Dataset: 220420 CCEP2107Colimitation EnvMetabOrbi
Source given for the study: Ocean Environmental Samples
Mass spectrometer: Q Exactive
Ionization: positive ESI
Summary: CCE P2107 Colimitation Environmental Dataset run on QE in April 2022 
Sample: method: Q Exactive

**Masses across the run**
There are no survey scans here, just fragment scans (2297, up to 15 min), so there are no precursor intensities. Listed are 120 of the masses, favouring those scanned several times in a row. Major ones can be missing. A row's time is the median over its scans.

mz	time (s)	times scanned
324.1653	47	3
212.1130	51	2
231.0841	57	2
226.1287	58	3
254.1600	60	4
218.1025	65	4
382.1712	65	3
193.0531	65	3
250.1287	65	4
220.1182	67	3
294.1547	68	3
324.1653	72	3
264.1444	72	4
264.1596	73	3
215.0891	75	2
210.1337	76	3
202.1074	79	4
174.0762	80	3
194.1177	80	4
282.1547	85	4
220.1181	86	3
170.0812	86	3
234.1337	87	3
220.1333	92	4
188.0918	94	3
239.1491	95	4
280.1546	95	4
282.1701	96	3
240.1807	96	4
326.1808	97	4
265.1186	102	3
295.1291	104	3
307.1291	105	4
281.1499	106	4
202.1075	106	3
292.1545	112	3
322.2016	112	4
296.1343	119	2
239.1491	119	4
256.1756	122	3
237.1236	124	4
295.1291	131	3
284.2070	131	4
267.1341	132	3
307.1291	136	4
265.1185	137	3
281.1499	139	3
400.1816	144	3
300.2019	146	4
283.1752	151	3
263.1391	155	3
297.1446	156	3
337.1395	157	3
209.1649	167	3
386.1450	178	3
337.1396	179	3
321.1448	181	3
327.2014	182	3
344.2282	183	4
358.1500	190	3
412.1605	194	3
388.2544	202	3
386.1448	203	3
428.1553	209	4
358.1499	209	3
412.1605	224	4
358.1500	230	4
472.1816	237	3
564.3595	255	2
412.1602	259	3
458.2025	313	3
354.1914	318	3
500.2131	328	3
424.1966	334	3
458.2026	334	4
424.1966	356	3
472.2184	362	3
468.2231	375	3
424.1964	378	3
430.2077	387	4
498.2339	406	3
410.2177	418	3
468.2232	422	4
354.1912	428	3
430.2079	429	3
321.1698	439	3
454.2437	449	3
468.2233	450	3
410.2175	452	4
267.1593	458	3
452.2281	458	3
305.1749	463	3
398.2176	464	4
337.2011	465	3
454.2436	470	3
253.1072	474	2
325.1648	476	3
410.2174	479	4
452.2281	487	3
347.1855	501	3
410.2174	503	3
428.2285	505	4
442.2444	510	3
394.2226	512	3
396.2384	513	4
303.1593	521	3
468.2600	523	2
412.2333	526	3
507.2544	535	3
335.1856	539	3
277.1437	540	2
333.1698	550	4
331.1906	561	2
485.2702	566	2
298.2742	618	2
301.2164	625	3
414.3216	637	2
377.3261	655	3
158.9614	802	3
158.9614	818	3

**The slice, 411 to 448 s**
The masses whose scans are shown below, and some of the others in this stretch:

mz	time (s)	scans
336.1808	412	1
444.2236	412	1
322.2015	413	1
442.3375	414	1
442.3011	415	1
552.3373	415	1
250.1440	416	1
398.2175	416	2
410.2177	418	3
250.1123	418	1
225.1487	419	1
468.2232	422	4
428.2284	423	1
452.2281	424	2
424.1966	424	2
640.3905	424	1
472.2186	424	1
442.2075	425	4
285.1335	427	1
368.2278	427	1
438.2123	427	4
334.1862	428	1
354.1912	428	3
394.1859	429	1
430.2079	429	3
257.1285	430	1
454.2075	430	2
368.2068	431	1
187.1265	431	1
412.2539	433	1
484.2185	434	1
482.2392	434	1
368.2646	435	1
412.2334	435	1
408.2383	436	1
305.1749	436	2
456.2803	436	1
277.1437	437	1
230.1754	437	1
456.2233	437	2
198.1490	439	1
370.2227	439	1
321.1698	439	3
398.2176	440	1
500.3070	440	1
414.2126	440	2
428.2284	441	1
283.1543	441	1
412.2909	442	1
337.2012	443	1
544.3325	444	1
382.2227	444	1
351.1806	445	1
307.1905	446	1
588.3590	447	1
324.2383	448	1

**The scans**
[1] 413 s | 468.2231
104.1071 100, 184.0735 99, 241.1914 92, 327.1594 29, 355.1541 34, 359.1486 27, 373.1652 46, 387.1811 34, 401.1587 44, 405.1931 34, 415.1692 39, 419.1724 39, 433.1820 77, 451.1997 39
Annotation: Fragments with one fitting formula: 104.1071 C5H14NO+. Commonly read as 104.1071 (choline), though other structures fit.

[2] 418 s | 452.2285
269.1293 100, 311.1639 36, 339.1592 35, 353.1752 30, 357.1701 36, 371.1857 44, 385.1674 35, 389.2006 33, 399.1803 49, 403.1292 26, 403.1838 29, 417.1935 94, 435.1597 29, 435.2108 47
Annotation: Ion formula probably C23H34NO8+.
Assigned peaks:
  399.1803 = C23H27O6+ (loss of 2 H2O + NH3)
  371.1857 = C22H27O5+
  357.1701 = C21H25O5+
  353.1752 = C22H25O4+
  339.1592 = C21H23O4+
  311.1639 = C20H23O3+

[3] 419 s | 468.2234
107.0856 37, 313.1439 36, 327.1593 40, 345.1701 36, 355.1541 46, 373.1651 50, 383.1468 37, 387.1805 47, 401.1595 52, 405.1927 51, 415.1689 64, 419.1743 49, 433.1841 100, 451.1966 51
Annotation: C23H34NO9+; most likely C23H30O9 as [M+NH4]+. No structure assigned.
Assigned peaks:
  451.1966 = C23H31O9+ (loss of NH3)
  401.1595 = C22H25O7+
  387.1805 = C22H27O6+
  373.1651 = C21H25O6+
  355.1541 = C21H23O5+
  345.1701 = C20H25O5+
  327.1593 = C20H23O4+
  107.0856 = C8H11+

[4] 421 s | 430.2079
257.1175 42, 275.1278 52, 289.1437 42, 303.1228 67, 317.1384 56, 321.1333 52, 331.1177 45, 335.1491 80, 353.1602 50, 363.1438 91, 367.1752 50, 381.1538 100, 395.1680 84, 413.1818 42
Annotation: C20H32NO9+; most likely C20H28O9 as [M+NH4]+. No structure assigned.
Assigned peaks:
  413.1818 = C20H29O9+ (loss of NH3)
  381.1538 = C19H25O8+
  367.1752 = C19H27O7+ (loss of CH5NO2)
  363.1438 = C19H23O7+
  353.1602 = C18H25O7+ (loss of C2H7NO2)
  335.1491 = C18H23O6+
  331.1177 = C18H19O6+
  321.1333 = C17H21O6+
  317.1384 = C18H21O5+
  303.1228 = C17H19O5+
  289.1437 = C17H21O4+

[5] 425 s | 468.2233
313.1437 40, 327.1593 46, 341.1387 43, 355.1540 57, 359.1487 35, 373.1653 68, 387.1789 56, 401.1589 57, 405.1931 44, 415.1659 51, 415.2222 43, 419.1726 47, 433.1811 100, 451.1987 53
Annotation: C23H34NO9+; most likely C23H30O9 as [M+NH4]+. No structure assigned.
Assigned peaks:
  401.1589 = C22H25O7+
  373.1653 = C21H25O6+
  359.1487 = C20H23O6+
  355.1540 = C21H23O5+
  341.1387 = C20H21O5+
  327.1593 = C20H23O4+

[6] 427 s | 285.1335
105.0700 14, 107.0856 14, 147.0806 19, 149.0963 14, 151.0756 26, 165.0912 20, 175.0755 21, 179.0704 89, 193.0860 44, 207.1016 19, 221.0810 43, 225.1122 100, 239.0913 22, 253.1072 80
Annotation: C14H21O6+; most likely C14H20O6 as [M+H]+. No structure assigned.
Assigned peaks:
  253.1072 = C13H17O5+ (loss of CH4O)
  239.0913 = C12H15O5+ (loss of C2H6O)
  225.1122 = C12H17O4+ (loss of C2H4O2)
  221.0810 = C12H13O4+
  207.1016 = C12H15O3+ (loss of C2H6O3)
  193.0860 = C11H13O3+ (loss of C3H8O3)
  179.0704 = C10H11O3+
  175.0755 = C11H11O2+
  165.0912 = C10H13O2+
  151.0756 = C9H11O2+
  149.0963 = C10H13O+
  147.0806 = C10H11O+
  107.0856 = C8H11+
  105.0700 = C8H9+

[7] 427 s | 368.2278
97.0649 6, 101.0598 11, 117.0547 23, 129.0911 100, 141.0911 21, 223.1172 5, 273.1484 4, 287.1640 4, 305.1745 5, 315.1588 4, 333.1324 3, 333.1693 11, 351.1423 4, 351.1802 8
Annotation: C16H34NO8+; most likely C16H30O8 as [M+NH4]+. No structure assigned.
Assigned peaks:
  223.1172 = C9H19O6+
  141.0911 = C8H13O2+
  129.0911 = C7H13O2+
  117.0547 = C5H9O3+
  101.0598 = C5H9O2+
  97.0649 = C6H9O+

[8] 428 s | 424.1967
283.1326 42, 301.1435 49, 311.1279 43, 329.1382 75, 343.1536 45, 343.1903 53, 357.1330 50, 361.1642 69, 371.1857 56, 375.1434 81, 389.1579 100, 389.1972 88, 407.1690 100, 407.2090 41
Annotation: C21H30NO8+; most likely C21H26O8 as [M+NH4]+. No structure assigned.
Assigned peaks:
  375.1434 = C20H23O7+
  361.1642 = C20H25O6+ (loss of CH5NO2)
  357.1330 = C20H21O6+
  343.1536 = C20H23O5+
  329.1382 = C19H21O5+
  311.1279 = C19H19O4+
  301.1435 = C18H21O4+
  283.1326 = C18H19O3+

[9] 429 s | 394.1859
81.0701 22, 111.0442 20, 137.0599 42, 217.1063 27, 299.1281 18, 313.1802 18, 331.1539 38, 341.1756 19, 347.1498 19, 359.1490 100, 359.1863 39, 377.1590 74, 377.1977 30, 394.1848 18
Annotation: C20H28NO7+; most likely C20H24O7 as [M+NH4]+. No structure assigned.
Assigned peaks:
  394.1848 = precursor
  377.1590 = C20H25O7+ (loss of NH3)
  359.1490 = C20H23O6+ (loss of H2O + NH3)
  347.1498 = C19H23O6+ (loss of CH5NO)
  331.1539 = C19H23O5+ (loss of CH5NO2)
  299.1281 = C18H19O4+
  217.1063 = C10H17O5+
  137.0599 = C8H9O2+
  111.0442 = C6H7O2+
  81.0701 = C6H9+

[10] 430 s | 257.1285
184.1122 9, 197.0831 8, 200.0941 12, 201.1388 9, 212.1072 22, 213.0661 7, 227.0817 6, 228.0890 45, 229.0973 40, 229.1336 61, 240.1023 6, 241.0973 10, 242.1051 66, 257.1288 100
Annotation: The ion is C15H17N2O2+.
Assigned peaks:
  257.1288 = precursor
  242.1051 = C14H14N2O2+•
  241.0973 = C14H13N2O2+ (loss of CH4)
  240.1023 = C15H14NO2+ (loss of NH3)
  229.1336 = C14H17N2O+ (loss of CO)
  229.0973 = C13H13N2O2+ (loss of C2H4)
  228.0890 = C13H12N2O2+•
  227.0817 = C13H11N2O2+ (loss of C2H6)
  213.0661 = C12H9N2O2+ (loss of C3H8)
  212.1072 = C14H14NO+ (loss of CH3NO)
  201.1388 = C13H17N2+ (loss of C2O2)
  200.0941 = C12H12N2O+•
  197.0831 = C13H11NO+•
  184.1122 = C13H14N+ (loss of C2H3NO2)

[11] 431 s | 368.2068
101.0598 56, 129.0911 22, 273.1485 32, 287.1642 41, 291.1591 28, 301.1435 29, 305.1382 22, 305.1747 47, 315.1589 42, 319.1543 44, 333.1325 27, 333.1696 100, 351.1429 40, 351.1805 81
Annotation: C19H30NO6+; most likely C19H26O6 as [M+NH4]+. No structure assigned.
Assigned peaks:
  351.1805 = C19H27O6+ (loss of NH3)
  333.1696 = C19H25O5+ (loss of H2O + NH3)
  319.1543 = C18H23O5+
  315.1589 = C19H23O4+ (loss of 2 H2O + NH3)
  305.1747 = C18H25O4+ (loss of CH5NO2)
  305.1382 = C17H21O5+
  301.1435 = C18H21O4+
  291.1591 = C17H23O4+ (loss of C2H7NO2)
  287.1642 = C18H23O3+
  273.1485 = C17H21O3+
  129.0911 = C7H13O2+
  101.0598 = C5H9O2+

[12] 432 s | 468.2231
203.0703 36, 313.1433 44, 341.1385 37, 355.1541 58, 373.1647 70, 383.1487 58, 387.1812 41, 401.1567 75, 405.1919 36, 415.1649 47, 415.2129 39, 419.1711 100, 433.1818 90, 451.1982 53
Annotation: C23H34NO9+; most likely C23H30O9 as [M+NH4]+. No structure assigned.
Assigned peaks:
  419.1711 = C22H27O8+
  405.1919 = C22H29O7+ (loss of CH5NO2)
  387.1812 = C22H27O6+
  383.1487 = C22H23O6+
  373.1647 = C21H25O6+
  355.1541 = C21H23O5+
  341.1385 = C20H21O5+
  203.0703 = C12H11O3+

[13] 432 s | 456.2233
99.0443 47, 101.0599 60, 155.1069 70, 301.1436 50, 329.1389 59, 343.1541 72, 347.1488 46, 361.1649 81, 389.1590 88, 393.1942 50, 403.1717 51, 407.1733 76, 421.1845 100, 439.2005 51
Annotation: C22H34NO9+; most likely C22H30O9 as [M+NH4]+. No structure assigned.
Assigned peaks:
  389.1590 = C21H25O7+
  361.1649 = C20H25O6+
  347.1488 = C19H23O6+
  343.1541 = C20H23O5+
  329.1389 = C19H21O5+
  155.1069 = C9H15O2+
  101.0599 = C5H9O2+
  99.0443 = C5H7O2+

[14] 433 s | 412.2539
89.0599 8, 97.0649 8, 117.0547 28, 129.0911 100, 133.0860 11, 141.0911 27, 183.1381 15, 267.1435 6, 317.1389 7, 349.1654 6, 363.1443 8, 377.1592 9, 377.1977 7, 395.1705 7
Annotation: C18H38NO9+; most likely C18H34O9 as [M+NH4]+. No structure assigned. Likely class: Carboxylic acids and derivatives.
Assigned peaks:
  267.1435 = C11H23O7+
  183.1381 = C11H19O2+
  141.0911 = C8H13O2+
  133.0860 = C6H13O3+
  129.0911 = C7H13O2+
  117.0547 = C5H9O3+
  97.0649 = C6H9O+
  89.0599 = C4H9O2+

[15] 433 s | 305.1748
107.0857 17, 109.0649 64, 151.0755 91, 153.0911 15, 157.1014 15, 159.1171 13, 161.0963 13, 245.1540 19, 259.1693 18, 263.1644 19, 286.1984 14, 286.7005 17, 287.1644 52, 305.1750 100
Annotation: The ion is C18H25O4+.
Assigned peaks:
  305.1750 = precursor
  287.1644 = C18H23O3+ (loss of H2O)
  263.1644 = C16H23O3+ (loss of C2H2O)
  259.1693 = C17H23O2+ (loss of CH2O2)
  245.1540 = C16H21O2+ (loss of C2H4O2)
  161.0963 = C11H13O+
  159.1171 = C12H15+
  157.1014 = C12H13+
  153.0911 = C9H13O2+
  151.0755 = C9H11O2+
  109.0649 = C7H9O+
  107.0857 = C8H11+

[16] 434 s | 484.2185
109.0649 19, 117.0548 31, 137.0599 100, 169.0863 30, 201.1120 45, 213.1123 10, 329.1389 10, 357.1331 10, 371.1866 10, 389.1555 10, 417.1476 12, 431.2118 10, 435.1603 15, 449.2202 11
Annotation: C23H34NO10+; most likely C23H30O10 as [M+NH4]+. No structure assigned. This scan alone may not settle the call.
Assigned peaks:
  371.1866 = C22H27O5+
  357.1331 = C20H21O6+
  213.1123 = C11H17O4+
  201.1120 = C10H17O4+
  169.0863 = C9H13O3+
  137.0599 = C8H9O2+
  117.0548 = C5H9O3+
  109.0649 = C7H9O+

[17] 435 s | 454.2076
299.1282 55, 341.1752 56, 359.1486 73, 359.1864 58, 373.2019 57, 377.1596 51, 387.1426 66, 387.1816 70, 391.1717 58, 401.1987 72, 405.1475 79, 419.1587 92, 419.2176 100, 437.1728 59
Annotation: C22H32NO9+; most likely C22H28O9 as [M+NH4]+. No structure assigned.
Assigned peaks:
  377.1596 = C20H25O7+ (loss of C2H7NO2)
  359.1864 = C21H27O5+ (loss of CH5NO4)
  359.1486 = C20H23O6+
  341.1752 = C21H25O4+

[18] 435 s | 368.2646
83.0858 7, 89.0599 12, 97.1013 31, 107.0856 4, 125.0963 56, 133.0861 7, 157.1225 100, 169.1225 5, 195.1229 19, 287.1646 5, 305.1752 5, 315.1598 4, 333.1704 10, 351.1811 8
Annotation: C17H38NO7+; most likely C17H34O7 as [M+NH4]+. No structure assigned.
Assigned peaks:
  195.1229 = C8H19O5+
  169.1225 = C10H17O2+
  157.1225 = C9H17O2+
  133.0861 = C6H13O3+
  125.0963 = C8H13O+
  107.0856 = C8H11+
  97.1013 = C7H13+
  89.0599 = C4H9O2+
  83.0858 = C6H11+

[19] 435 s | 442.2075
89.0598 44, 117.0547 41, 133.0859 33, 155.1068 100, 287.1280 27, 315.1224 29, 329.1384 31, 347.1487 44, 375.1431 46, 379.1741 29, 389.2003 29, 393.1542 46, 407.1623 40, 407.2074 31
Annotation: C21H32NO9+; most likely C21H28O9 as [M+NH4]+. No structure assigned.
Assigned peaks:
  393.1542 = C20H25O8+
  375.1431 = C20H23O7+
  347.1487 = C19H23O6+
  329.1384 = C19H21O5+
  315.1224 = C18H19O5+
  155.1068 = C9H15O2+
  133.0859 = C6H13O3+
  117.0547 = C5H9O3+
  89.0598 = C4H9O2+

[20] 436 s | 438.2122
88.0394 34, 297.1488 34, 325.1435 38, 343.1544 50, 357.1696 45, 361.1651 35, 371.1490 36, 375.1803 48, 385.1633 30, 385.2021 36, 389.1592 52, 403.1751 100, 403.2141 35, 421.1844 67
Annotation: The ion is C22H32NO8+.
Assigned peaks:
  403.1751 = C22H27O7+ (loss of H2O + NH3)
  389.1592 = C21H25O7+
  375.1803 = C21H27O6+ (loss of CH5NO2)
  371.1490 = C21H23O6+
  361.1651 = C20H25O6+ (loss of C2H7NO2)
  357.1696 = C21H25O5+
  343.1544 = C20H23O5+
  325.1435 = C20H21O4+
  297.1488 = C19H21O3+

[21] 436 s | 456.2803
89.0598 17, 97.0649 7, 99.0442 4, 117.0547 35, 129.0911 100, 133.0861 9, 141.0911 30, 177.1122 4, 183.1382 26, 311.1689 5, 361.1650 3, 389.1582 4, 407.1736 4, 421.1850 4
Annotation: C20H42NO10+; most likely C20H38O10 as [M+NH4]+. No structure assigned. Likely class: Carboxylic acids and derivatives.
Assigned peaks:
  183.1382 = C11H19O2+
  177.1122 = C8H17O4+
  141.0911 = C8H13O2+
  133.0861 = C6H13O3+
  129.0911 = C7H13O2+
  117.0547 = C5H9O3+
  99.0442 = C5H7O2+
  97.0649 = C6H9O+
  89.0598 = C4H9O2+

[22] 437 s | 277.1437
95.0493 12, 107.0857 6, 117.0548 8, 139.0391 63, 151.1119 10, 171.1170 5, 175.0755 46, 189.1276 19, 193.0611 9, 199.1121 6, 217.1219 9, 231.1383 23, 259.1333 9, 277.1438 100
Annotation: The ion is C16H21O4+.
Assigned peaks:
  277.1438 = precursor
  259.1333 = C16H19O3+ (loss of H2O)
  231.1383 = C15H19O2+ (loss of CH2O2)
  217.1219 = C14H17O2+ (loss of C2H4O2)
  199.1121 = C14H15O+ (loss of C2H6O3)
  189.1276 = C13H17O+ (loss of C3H4O3)
  175.0755 = C11H11O2+
  171.1170 = C13H15+
  151.1119 = C10H15O+
  139.0391 = C7H7O3+
  117.0548 = C5H9O3+
  107.0857 = C8H11+
  95.0493 = C6H7O+

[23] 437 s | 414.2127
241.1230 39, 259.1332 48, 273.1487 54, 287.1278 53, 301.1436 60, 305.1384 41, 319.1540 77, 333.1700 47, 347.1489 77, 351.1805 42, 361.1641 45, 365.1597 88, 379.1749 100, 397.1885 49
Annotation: C20H32NO8+; most likely C20H28O8 as [M+NH4]+. No structure assigned.
Assigned peaks:
  379.1749 = C20H27O7+ (loss of H2O + NH3)
  365.1597 = C19H25O7+
  361.1641 = C20H25O6+ (loss of 2 H2O + NH3)
  351.1805 = C19H27O6+ (loss of CH5NO2)
  347.1489 = C19H23O6+
  333.1700 = C19H25O5+
  319.1540 = C18H23O5+
  305.1384 = C17H21O5+
  301.1436 = C18H21O4+
  287.1278 = C17H19O4+
  273.1487 = C17H21O3+

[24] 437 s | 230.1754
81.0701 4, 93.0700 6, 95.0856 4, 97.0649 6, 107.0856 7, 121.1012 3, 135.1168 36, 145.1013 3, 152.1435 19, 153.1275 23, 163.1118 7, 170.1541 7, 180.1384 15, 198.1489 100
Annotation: C12H24NO3+; most likely C12H23NO3 as [M+H]+. No structure assigned. Likely class: Fatty Acyls.
Assigned peaks:
  198.1489 = C11H20NO2+ (loss of CH4O)
  180.1384 = C11H18NO+
  170.1541 = C10H20NO+ (loss of C2H4O2)
  163.1118 = C11H15O+
  153.1275 = C10H17O+ (loss of C2H7NO2)
  152.1435 = C10H18N+ (loss of C2H6O3)
  135.1168 = C10H15+
  107.0856 = C8H11+
  97.0649 = C6H9O+
  95.0856 = C7H11+
  93.0700 = C7H9+
  81.0701 = C6H9+

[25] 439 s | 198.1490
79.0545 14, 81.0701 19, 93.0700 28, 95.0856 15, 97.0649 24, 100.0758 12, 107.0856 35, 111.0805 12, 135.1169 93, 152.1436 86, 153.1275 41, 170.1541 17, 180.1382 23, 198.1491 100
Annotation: The ion is C11H20NO2+.
Assigned peaks:
  198.1491 = precursor
  180.1382 = C11H18NO+ (loss of H2O)
  170.1541 = C10H20NO+ (loss of CO)
  153.1275 = C10H17O+ (loss of CH3NO)
  152.1436 = C10H18N+ (loss of CH2O2)
  135.1169 = C10H15+ (loss of CH5NO2)
  111.0805 = C7H11O+ (loss of C4H9NO)
  107.0856 = C8H11+ (loss of C3H9NO2)
  100.0758 = C5H10NO+ (loss of C6H10O)
  97.0649 = C6H9O+
  95.0856 = C7H11+
  93.0700 = C7H9+
  81.0701 = C6H9+
  79.0545 = C6H7+

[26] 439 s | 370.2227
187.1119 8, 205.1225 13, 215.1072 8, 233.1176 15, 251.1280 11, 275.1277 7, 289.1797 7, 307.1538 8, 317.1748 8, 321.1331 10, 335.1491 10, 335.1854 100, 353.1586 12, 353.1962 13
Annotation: C19H32NO6+; most likely C19H28O6 as [M+NH4]+. No structure assigned.
Assigned peaks:
  353.1962 = C19H29O6+ (loss of NH3)
  335.1854 = C19H27O5+ (loss of H2O + NH3)
  317.1748 = C19H25O4+ (loss of 2 H2O + NH3)
  307.1538 = C17H23O5+
  289.1797 = C18H25O3+
  275.1277 = C16H19O4+
  251.1280 = C14H19O4+
  205.1225 = C13H17O2+
  187.1119 = C13H15O+

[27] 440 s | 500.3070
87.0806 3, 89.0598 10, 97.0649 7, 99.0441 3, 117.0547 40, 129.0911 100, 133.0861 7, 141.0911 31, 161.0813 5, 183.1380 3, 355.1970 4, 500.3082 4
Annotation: C22H46NO11+; most likely C22H42O11 as [M+NH4]+. No structure assigned. Likely class: Carboxylic acids and derivatives.
Assigned peaks:
  500.3082 = precursor
  161.0813 = C7H13O4+
  141.0911 = C8H13O2+
  133.0861 = C6H13O3+
  129.0911 = C7H13O2+
  117.0547 = C5H9O3+
  97.0649 = C6H9O+
  89.0598 = C4H9O2+

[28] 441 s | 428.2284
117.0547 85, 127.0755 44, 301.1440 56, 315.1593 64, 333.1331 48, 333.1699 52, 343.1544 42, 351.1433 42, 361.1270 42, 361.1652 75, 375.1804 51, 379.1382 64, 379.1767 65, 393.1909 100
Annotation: C21H34NO8+; most likely C21H30O8 as [M+NH4]+. No structure assigned.
Assigned peaks:
  393.1909 = C21H29O7+ (loss of H2O + NH3)
  379.1767 = C20H27O7+
  375.1804 = C21H27O6+ (loss of 2 H2O + NH3)
  361.1652 = C20H25O6+
  351.1433 = C18H23O7+
  343.1544 = C20H23O5+
  333.1699 = C19H25O5+
  333.1331 = C18H21O6+
  315.1593 = C19H23O4+
  301.1440 = C18H21O4+
  127.0755 = C7H11O2+
  117.0547 = C5H9O3+

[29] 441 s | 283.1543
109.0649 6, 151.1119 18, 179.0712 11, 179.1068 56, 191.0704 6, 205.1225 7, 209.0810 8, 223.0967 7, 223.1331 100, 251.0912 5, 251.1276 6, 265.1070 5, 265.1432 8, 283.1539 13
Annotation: C15H23O5+; most likely C15H22O5 as [M+H]+. No structure assigned.
Assigned peaks:
  283.1539 = precursor
  265.1432 = C15H21O4+ (loss of H2O)
  251.1276 = C14H19O4+ (loss of CH4O)
  223.1331 = C13H19O3+ (loss of C2H4O2)
  223.0967 = C12H15O4+ (loss of C3H8O)
  209.0810 = C11H13O4+ (loss of C4H10O)
  205.1225 = C13H17O2+ (loss of C2H6O3)
  179.1068 = C11H15O2+
  179.0712 = C10H11O3+
  151.1119 = C10H15O+
  109.0649 = C7H9O+

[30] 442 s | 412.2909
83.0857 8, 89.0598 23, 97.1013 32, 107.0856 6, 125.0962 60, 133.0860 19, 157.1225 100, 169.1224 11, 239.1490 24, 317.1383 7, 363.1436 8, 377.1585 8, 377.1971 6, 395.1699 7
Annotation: C19H42NO8+; most likely C19H38O8 as [M+NH4]+. No structure assigned. Likely class: Fatty Acyls.
Assigned peaks:
  239.1490 = C10H23O6+
  169.1224 = C10H17O2+
  157.1225 = C9H17O2+
  133.0860 = C6H13O3+
  125.0962 = C8H13O+
  107.0856 = C8H11+
  97.1013 = C7H13+
  89.0598 = C4H9O2+
  83.0857 = C6H11+

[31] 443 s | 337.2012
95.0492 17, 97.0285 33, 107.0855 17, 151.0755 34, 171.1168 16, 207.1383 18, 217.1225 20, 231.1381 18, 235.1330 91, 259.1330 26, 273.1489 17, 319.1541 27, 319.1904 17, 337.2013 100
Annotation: C19H29O5+; most likely C19H28O5 as [M+H]+. No structure assigned.
Assigned peaks:
  337.2013 = precursor
  319.1904 = C19H27O4+ (loss of H2O)
  273.1489 = C17H21O3+
  259.1330 = C16H19O3+
  235.1330 = C14H19O3+
  231.1381 = C15H19O2+
  217.1225 = C14H17O2+
  207.1383 = C13H19O2+
  171.1168 = C13H15+
  151.0755 = C9H11O2+
  107.0855 = C8H11+
  97.0285 = C5H5O2+
  95.0492 = C6H7O+

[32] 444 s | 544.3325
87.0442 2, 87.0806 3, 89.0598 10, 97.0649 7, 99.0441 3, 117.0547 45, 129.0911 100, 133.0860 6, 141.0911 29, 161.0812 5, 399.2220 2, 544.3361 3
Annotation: C24H50NO12+; most likely C24H46O12 as [M+NH4]+. No structure assigned.
Assigned peaks:
  544.3361 = precursor
  161.0812 = C7H13O4+
  141.0911 = C8H13O2+
  133.0860 = C6H13O3+
  129.0911 = C7H13O2+
  117.0547 = C5H9O3+
  97.0649 = C6H9O+
  89.0598 = C4H9O2+

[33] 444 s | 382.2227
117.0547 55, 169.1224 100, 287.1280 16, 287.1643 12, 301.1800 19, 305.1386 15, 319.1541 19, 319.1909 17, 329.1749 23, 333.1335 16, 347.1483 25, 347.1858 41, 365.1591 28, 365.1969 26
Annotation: C20H32NO6+; most likely C20H28O6 as [M+NH4]+. No structure assigned.
Assigned peaks:
  365.1969 = C20H29O6+ (loss of NH3)
  347.1858 = C20H27O5+ (loss of H2O + NH3)
  329.1749 = C20H25O4+ (loss of 2 H2O + NH3)
  319.1909 = C19H27O4+ (loss of CH5NO2)
  319.1541 = C18H23O5+
  305.1386 = C17H21O5+
  301.1800 = C19H25O3+
  287.1643 = C18H23O3+
  287.1280 = C17H19O4+
  169.1224 = C10H17O2+
  117.0547 = C5H9O3+

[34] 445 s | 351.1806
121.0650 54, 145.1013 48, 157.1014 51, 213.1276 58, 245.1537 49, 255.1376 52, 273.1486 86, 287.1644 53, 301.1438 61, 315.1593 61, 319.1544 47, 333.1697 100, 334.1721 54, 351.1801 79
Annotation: The ion is C19H27O6+.
Assigned peaks:
  351.1801 = precursor
  333.1697 = C19H25O5+ (loss of H2O)
  319.1544 = C18H23O5+ (loss of CH4O)
  315.1593 = C19H23O4+ (loss of 2 H2O)
  301.1438 = C18H21O4+
  287.1644 = C18H23O3+ (loss of CH2O2 + H2O)
  273.1486 = C17H21O3+ (loss of C2H6O3)
  255.1376 = C17H19O2+
  245.1537 = C16H21O2+
  213.1276 = C15H17O+
  157.1014 = C12H13+
  145.1013 = C11H13+
  121.0650 = C8H9O+

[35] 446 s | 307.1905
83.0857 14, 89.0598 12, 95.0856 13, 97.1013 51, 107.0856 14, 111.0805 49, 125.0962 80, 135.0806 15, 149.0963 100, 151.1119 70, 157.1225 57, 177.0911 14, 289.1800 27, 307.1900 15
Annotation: The ion is C18H27O4+.
Assigned peaks:
  307.1900 = precursor
  289.1800 = C18H25O3+ (loss of H2O)
  177.0911 = C11H13O2+
  157.1225 = C9H17O2+
  151.1119 = C10H15O+
  149.0963 = C10H13O+
  135.0806 = C9H11O+
  125.0962 = C8H13O+
  111.0805 = C7H11O+
  107.0856 = C8H11+
  97.1013 = C7H13+
  95.0856 = C7H11+
  83.0857 = C6H11+

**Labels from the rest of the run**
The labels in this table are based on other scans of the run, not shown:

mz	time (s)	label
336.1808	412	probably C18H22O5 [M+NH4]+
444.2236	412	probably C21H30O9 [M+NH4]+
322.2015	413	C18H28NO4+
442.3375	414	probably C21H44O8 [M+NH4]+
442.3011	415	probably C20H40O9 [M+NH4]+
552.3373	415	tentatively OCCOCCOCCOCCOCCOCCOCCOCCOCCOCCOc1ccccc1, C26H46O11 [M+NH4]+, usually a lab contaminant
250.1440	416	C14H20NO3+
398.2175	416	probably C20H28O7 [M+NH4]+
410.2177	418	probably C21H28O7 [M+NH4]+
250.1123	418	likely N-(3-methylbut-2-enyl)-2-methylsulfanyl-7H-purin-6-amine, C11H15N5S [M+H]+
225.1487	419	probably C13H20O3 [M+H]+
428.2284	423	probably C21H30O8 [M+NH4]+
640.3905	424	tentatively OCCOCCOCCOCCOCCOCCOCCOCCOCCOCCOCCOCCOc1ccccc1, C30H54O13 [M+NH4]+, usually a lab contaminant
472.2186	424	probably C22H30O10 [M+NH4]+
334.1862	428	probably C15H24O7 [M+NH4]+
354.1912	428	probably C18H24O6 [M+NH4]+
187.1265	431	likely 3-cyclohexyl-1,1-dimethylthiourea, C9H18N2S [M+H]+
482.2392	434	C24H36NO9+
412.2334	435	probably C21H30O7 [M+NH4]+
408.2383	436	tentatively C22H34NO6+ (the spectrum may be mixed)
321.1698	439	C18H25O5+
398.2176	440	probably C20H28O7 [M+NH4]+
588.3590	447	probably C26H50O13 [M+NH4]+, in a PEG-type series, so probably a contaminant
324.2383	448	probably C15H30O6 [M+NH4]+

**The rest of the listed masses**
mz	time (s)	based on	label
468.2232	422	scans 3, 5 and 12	probably C23H30O9 [M+NH4]+
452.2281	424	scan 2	tentatively C23H34NO8+
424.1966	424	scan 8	probably C21H26O8 [M+NH4]+
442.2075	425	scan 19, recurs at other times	probably C21H28O9 [M+NH4]+ (perhaps background, or a peak's tail)
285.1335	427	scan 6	probably C14H20O6 [M+H]+
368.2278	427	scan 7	probably C16H30O8 [M+NH4]+, in a PEG-type series, so probably a contaminant
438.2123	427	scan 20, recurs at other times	C22H32NO8+ (perhaps background, or a peak's tail)
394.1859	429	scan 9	probably C20H24O7 [M+NH4]+
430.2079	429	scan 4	probably C20H28O9 [M+NH4]+
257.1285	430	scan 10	C15H17N2O2+
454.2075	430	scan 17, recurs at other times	probably C22H28O9 [M+NH4]+ (perhaps background, or a peak's tail)
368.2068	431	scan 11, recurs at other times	probably C19H26O6 [M+NH4]+ (perhaps background, or a peak's tail)
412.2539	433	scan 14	probably C18H34O9 [M+NH4]+, in a PEG-type series, so probably a contaminant
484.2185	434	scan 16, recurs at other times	probably C23H30O10 [M+NH4]+ (perhaps background, or a peak's tail)
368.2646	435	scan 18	probably C17H34O7 [M+NH4]+
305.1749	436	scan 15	C18H25O4+
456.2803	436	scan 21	probably C20H38O10 [M+NH4]+, in a PEG-type series, so probably a contaminant
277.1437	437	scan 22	C16H21O4+
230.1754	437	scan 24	probably C12H23NO3 [M+H]+
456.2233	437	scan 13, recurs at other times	probably C22H30O9 [M+NH4]+ (perhaps background, or a peak's tail)
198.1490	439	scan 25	C11H20NO2+
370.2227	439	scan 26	probably C19H28O6 [M+NH4]+
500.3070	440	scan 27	probably C22H42O11 [M+NH4]+, in a PEG-type series, so probably a contaminant
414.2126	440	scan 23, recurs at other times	probably C20H28O8 [M+NH4]+ (perhaps background, or a peak's tail)
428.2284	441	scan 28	probably C21H30O8 [M+NH4]+
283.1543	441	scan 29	probably C15H22O5 [M+H]+
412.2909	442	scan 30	probably C19H38O8 [M+NH4]+
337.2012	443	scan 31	probably C19H28O5 [M+H]+
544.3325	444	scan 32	probably C24H46O12 [M+NH4]+, in a PEG-type series, so probably a contaminant
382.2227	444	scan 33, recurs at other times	probably C20H28O6 [M+NH4]+ (perhaps background, or a peak's tail)
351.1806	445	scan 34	C19H27O6+
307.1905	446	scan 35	C18H27O4+